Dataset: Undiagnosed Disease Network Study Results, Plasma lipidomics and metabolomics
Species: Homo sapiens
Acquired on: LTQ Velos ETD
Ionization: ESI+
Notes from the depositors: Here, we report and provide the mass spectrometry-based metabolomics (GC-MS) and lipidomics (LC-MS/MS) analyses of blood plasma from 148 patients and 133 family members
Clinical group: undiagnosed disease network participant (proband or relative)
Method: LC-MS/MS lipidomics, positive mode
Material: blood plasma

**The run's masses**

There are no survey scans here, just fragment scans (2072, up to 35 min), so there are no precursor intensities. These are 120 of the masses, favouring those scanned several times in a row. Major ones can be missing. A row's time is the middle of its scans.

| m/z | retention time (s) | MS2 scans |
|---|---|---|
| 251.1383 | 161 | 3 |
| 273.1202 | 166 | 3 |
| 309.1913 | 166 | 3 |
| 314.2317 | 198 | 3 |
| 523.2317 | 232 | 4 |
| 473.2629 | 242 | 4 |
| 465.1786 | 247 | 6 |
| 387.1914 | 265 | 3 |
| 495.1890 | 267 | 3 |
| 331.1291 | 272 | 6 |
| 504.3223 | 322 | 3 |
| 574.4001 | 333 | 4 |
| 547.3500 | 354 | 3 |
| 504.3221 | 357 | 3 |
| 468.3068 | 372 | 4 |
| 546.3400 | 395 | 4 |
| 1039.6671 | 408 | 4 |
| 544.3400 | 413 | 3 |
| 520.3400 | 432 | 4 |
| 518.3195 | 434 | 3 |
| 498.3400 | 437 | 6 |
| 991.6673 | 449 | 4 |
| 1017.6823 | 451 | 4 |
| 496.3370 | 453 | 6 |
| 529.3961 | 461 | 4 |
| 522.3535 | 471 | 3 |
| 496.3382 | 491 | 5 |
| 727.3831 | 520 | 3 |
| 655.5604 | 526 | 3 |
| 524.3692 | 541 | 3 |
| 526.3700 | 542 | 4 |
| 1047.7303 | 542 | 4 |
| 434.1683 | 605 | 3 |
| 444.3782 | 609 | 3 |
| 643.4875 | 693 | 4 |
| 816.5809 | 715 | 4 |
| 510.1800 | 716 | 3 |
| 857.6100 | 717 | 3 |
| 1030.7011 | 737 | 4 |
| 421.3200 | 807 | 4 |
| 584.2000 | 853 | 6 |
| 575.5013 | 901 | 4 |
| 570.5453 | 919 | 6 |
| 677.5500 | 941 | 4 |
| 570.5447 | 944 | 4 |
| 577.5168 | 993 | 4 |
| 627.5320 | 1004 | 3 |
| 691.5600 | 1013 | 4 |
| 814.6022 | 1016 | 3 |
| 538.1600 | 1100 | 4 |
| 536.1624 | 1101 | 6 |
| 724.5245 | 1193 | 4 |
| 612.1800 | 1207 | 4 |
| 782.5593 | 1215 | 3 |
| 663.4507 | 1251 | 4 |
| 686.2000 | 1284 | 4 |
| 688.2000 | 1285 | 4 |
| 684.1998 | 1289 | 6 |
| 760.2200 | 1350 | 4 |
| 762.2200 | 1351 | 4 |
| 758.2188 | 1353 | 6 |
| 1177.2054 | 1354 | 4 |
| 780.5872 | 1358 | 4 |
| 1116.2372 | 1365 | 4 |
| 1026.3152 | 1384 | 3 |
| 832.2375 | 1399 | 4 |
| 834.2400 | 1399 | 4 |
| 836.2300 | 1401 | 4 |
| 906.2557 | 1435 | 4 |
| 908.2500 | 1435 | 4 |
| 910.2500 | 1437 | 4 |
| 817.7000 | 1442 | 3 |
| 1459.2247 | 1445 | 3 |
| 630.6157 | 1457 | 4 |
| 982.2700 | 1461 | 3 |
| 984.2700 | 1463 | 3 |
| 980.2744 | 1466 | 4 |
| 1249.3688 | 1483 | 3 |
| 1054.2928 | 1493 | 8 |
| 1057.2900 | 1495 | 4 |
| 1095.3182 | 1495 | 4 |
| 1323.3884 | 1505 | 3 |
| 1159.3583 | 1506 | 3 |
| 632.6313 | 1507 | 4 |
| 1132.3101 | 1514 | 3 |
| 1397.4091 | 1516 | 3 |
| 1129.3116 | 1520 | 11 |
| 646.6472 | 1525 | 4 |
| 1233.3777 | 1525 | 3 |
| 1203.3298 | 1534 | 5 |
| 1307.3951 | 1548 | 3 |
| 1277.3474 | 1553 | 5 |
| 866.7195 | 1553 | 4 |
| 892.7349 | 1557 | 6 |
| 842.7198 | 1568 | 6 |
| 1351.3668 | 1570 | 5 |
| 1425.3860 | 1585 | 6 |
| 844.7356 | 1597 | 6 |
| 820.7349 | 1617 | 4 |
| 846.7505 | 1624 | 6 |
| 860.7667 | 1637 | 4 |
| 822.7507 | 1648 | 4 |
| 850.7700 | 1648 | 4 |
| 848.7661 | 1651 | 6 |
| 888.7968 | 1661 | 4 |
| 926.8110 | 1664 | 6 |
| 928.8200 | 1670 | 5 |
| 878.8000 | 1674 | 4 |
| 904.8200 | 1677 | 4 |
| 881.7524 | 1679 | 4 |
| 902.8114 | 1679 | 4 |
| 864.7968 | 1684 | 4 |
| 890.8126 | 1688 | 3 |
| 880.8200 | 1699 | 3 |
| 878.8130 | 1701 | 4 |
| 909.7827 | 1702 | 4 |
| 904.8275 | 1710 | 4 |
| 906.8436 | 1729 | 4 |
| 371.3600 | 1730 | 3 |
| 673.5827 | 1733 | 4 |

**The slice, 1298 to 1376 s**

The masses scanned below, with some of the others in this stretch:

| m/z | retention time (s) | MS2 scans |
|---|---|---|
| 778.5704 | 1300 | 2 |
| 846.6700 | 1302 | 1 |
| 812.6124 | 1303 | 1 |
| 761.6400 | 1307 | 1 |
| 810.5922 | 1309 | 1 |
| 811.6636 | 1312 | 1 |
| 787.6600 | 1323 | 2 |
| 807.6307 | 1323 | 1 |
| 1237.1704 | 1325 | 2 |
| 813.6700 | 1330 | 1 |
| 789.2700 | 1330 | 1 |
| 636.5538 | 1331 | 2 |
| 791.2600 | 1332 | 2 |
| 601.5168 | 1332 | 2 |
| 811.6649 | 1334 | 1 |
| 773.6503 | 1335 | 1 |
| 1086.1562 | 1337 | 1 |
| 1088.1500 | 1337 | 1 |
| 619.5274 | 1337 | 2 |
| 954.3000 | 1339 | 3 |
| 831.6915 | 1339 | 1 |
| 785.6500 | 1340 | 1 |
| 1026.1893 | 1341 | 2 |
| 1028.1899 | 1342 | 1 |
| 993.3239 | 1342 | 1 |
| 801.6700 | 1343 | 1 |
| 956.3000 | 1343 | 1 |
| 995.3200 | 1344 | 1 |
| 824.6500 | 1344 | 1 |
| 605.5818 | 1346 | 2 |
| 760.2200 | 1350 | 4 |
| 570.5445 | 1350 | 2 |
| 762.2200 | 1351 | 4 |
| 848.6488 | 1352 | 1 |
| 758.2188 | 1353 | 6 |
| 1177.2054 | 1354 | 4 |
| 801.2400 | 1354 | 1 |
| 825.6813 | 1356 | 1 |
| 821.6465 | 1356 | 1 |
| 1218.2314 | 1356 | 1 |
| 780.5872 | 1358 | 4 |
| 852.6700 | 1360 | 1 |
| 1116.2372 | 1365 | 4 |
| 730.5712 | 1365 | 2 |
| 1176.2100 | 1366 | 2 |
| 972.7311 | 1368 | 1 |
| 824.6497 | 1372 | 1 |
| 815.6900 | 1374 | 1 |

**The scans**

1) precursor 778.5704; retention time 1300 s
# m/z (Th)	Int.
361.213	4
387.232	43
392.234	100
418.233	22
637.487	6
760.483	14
Ion formula probably C45H81NO7P+. A better scan would help confirm this. (p = 0.70).
Annotated peaks: m/z 361.213 C18H34O5P+ | m/z 387.232 C27H31O2+ | m/z 392.234 C22H35NO3P+ | m/z 418.233 C20H37NO6P+

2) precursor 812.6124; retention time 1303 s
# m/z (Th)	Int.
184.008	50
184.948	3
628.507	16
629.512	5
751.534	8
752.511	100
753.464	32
Ion formula probably C46H87NO8P+. A better scan would help confirm this. Some main peaks are unassigned, so the spectrum may be mixed.

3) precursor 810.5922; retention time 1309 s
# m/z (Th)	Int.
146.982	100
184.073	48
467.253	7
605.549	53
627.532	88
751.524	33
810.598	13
Composition C44H86NNaO8P+; not identified further. A better scan would help confirm this. (p = 0.91).
Annotated peaks: m/z 146.982 C2H5NaO4P+ | m/z 467.253 C23H41NaO6P+ | m/z 605.549 C39H73O4+ | m/z 751.524 C41H77NaO8P+ (loss of C3H9N) | m/z 810.598 C44H86NNaO8P+ (precursor)

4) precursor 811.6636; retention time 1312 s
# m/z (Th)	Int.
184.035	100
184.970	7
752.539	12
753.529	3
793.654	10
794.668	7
Composition C47H92N2O6P+; not identified further. A better scan would help confirm this.

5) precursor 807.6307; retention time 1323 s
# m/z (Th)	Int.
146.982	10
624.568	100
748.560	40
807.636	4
Tentatively the lipid SM 40:2;O2 (C45H89N2O6P, [M+Na]+). (p = 0.51).
Annotated peaks: m/z 146.982 C2H5NaO4P+ | m/z 748.560 C42H80NNaO6P+ (loss of C3H9N) | m/z 807.636 C45H89N2NaO6P+ (precursor)

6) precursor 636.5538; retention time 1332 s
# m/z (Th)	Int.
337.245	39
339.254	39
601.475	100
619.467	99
Composition C39H74NO5+; not identified further. A better scan would help confirm this. Some main peaks are unassigned, so the spectrum may be mixed.

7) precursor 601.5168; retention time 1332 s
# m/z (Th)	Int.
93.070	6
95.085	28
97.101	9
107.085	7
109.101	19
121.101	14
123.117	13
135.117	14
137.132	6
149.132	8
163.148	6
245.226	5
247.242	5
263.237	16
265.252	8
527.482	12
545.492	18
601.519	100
Ion formula probably C39H69O4+. (p = 0.85).
Annotated peaks: m/z 93.070 C7H9+ | m/z 95.085 C7H11+ | m/z 97.101 C7H13+ | m/z 107.085 C8H11+ | m/z 109.101 C8H13+ | m/z 121.101 C9H13+ | m/z 123.117 C9H15+ | m/z 135.117 C10H15+ | m/z 137.132 C10H17+ | m/z 149.132 C11H17+ | m/z 163.148 C12H19+ | m/z 245.226 C18H29+ | m/z 247.242 C18H31+ | m/z 263.237 C18H31O+ | m/z 265.252 C18H33O+ | m/z 527.482 C36H63O2+ (loss of C3H6O2) | m/z 545.492 C36H65O3+ (loss of C3H4O) | m/z 601.519 C39H69O4+ (precursor)

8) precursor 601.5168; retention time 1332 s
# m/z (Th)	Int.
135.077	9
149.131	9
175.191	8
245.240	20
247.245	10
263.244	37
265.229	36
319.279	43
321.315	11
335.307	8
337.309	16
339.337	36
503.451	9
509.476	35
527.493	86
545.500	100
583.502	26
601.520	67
Ion formula probably C39H69O4+. A better scan would help confirm this. Some main peaks are unassigned, so the spectrum may be mixed.

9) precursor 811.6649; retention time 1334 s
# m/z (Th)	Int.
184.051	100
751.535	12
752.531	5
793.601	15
Likely formula C47H91N2O6P ([M+H]+, ion C47H92N2O6P+). A better scan would help confirm this. (p = 0.75)

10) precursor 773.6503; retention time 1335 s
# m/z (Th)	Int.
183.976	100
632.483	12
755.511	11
Ion formula probably C44H90N2O6P+. A better scan would help confirm this.

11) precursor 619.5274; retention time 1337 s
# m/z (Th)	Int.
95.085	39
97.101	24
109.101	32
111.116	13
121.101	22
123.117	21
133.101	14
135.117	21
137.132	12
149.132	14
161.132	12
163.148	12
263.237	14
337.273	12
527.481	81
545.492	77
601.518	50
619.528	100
Likely formula C39H70O5 ([M+H]+, ion C39H71O5+). (p = 0.85).
Annotated peaks: m/z 95.085 C7H11+ | m/z 97.101 C7H13+ | m/z 109.101 C8H13+ | m/z 111.116 C8H15+ | m/z 121.101 C9H13+ | m/z 123.117 C9H15+ | m/z 133.101 C10H13+ | m/z 135.117 C10H15+ | m/z 137.132 C10H17+ | m/z 149.132 C11H17+ | m/z 161.132 C12H17+ | m/z 163.148 C12H19+ | m/z 263.237 C18H31O+ | m/z 337.273 C21H37O3+ | m/z 527.481 C36H63O2+ (loss of C3H8O3) | m/z 545.492 C36H65O3+ (loss of C3H6O2) | m/z 601.518 C39H69O4+ (loss of H2O) | m/z 619.528 C39H71O5+ (precursor)

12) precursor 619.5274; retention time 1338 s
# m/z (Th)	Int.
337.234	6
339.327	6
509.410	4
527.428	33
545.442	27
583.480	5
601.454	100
Composition C39H71O5+; not identified further. A better scan would help confirm this. Some main peaks are unassigned, so the spectrum may be mixed.

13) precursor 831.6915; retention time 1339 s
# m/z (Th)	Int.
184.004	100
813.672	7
Ion formula probably C47H96N2O7P+. A better scan would help confirm this.

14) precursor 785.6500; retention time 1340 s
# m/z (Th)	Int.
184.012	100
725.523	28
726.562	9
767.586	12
Probably SM 40:2;O2, C45H89N2O6P, as [M+H]+. A better scan would help confirm this. (p = 0.77)

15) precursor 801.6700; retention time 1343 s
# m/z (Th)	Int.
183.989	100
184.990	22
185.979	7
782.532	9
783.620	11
Ion formula probably C46H92N2O6P+. What was isolated is the M+2 isotope of that ion.

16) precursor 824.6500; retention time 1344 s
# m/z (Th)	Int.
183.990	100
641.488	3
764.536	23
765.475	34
Composition C48H91NO7P+; not identified further. A better scan would help confirm this. Some main peaks are unassigned, so the spectrum may be mixed.

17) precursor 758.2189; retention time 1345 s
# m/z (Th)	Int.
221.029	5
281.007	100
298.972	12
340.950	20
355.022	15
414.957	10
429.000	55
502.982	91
Reads as siloxane background ion. A better scan would help confirm this. (p = 0.93)

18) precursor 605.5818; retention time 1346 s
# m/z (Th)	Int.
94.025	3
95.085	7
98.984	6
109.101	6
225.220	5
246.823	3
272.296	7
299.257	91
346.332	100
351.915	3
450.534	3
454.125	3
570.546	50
Mass differences fit H2O + NH3 to 570.546. By mass alone: 109.101 C8H13+, 95.085 C7H11+.

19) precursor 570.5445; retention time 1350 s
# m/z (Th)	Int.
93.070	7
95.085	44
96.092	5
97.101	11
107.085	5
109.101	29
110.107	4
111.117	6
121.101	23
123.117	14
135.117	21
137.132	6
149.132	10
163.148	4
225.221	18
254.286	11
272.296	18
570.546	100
Formula candidates: C35H72NO4+ 0.54. Assuming C35H72NO4+: fragments: 225.221 C15H29O+, 163.148 C12H19+, 149.132 C11H17+, 137.132 C10H17+, 135.117 C10H15+, 123.117 C9H15+, 121.101 C9H13+, 111.117 C8H15+, 109.101 C8H13+, 107.085 C8H11+, 97.101 C7H13+, 95.085 C7H11+, 93.070 C7H9+.

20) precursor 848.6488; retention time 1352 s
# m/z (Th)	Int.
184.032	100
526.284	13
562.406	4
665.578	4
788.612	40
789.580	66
Ion formula probably C50H91NO7P+. A better scan would help confirm this.

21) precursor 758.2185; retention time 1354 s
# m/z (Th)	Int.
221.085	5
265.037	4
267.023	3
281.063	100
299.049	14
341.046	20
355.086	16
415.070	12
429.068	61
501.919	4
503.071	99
Reads as siloxane background ion. A better scan would help confirm this. (p = 0.93)

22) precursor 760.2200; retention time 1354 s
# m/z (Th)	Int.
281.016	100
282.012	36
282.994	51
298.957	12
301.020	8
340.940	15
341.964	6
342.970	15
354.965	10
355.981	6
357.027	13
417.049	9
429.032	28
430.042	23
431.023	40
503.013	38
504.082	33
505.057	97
Reads as siloxane background ion. A better scan would help confirm this. (p = 0.93)

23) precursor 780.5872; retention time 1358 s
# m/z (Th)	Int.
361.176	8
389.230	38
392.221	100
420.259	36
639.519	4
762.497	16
Composition C45H83NO7P+; not identified further. (p = 0.95). Class: Glycerophospholipids. A better scan would help confirm this.
Annotated peaks: m/z 361.176 C17H30O6P+ | m/z 392.221 C25H30NO3+

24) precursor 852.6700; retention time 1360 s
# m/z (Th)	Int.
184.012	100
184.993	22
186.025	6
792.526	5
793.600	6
Ion formula probably C50H93NO7P+. What was isolated is the M+2 isotope of that ion.

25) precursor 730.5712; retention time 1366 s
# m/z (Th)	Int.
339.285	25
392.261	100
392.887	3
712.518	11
Composition C41H81NO7P+; not identified further. (p = 0.94) Class: Glycerophospholipids. A better scan would help confirm this.

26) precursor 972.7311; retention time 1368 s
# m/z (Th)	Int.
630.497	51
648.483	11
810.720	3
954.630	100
Composition C54H102NO13+; not identified further. A better scan would help confirm this. Some main peaks are unassigned, so the spectrum may be mixed.

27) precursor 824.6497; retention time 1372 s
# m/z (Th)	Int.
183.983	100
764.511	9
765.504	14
Composition C48H91NO7P+; not identified further. A better scan would help confirm this. Some main peaks are unassigned, so the spectrum may be mixed.

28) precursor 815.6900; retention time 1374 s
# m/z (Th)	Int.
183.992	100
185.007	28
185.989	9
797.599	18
Ion formula probably C47H94N2O6P+. What was isolated is the M+2 isotope of that ion. (p = 0.52)

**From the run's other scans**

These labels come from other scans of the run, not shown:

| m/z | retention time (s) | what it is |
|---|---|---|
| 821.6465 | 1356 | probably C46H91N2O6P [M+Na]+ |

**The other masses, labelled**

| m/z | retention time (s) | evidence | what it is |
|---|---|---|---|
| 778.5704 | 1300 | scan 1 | tentatively C45H81NO7P+ |
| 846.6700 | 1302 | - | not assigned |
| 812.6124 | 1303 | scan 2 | tentatively C46H87NO8P+ (the spectrum may be mixed) |
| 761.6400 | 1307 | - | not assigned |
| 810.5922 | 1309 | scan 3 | probably C44H86NNaO8P+ |
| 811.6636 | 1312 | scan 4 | probably C47H92N2O6P+ |
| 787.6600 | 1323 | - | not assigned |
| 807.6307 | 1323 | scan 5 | tentatively SM 40:2;O2, C45H89N2O6P [M+Na]+ |
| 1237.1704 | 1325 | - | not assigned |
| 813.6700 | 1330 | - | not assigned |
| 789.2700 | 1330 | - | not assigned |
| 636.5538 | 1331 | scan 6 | probably C39H74NO5+ (the spectrum may be mixed) |
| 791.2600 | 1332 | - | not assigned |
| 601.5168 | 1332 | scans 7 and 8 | tentatively C39H69O4+ |
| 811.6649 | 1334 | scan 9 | probably C47H91N2O6P [M+H]+ |
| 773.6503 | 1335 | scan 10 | tentatively C44H90N2O6P+ |
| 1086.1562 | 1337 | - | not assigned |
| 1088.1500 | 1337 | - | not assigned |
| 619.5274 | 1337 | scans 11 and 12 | probably C39H70O5 [M+H]+ |
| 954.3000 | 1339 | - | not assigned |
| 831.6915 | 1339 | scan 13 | tentatively C47H96N2O7P+ |
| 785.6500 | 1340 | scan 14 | likely SM 40:2;O2, C45H89N2O6P [M+H]+ |
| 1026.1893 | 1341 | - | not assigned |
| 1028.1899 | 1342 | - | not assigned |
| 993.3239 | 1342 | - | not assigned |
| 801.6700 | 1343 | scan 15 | perhaps an isotope peak of C46H92N2O6P+ |
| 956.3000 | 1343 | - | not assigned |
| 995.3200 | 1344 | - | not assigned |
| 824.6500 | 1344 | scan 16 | probably C48H91NO7P+ (the spectrum may be mixed) |
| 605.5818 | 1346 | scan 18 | not assigned |
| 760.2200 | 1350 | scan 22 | probably a siloxane background ion |
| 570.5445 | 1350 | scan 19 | not assigned |
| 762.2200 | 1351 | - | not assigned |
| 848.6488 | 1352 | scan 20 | tentatively C50H91NO7P+ |
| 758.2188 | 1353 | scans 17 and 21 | probably a siloxane background ion |
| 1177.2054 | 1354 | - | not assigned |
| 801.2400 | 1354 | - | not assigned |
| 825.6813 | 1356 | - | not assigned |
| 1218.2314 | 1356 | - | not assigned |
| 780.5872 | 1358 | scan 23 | probably C45H83NO7P+ |
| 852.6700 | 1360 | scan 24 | perhaps an isotope peak of C50H93NO7P+ |
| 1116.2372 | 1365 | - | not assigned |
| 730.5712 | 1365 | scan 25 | probably C41H81NO7P+ |
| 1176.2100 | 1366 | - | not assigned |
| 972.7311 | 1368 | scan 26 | probably C54H102NO13+ (the spectrum may be mixed) |
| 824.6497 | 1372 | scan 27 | probably C48H91NO7P+ (the spectrum may be mixed) |
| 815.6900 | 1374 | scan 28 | perhaps an isotope peak of C47H94N2O6P+ |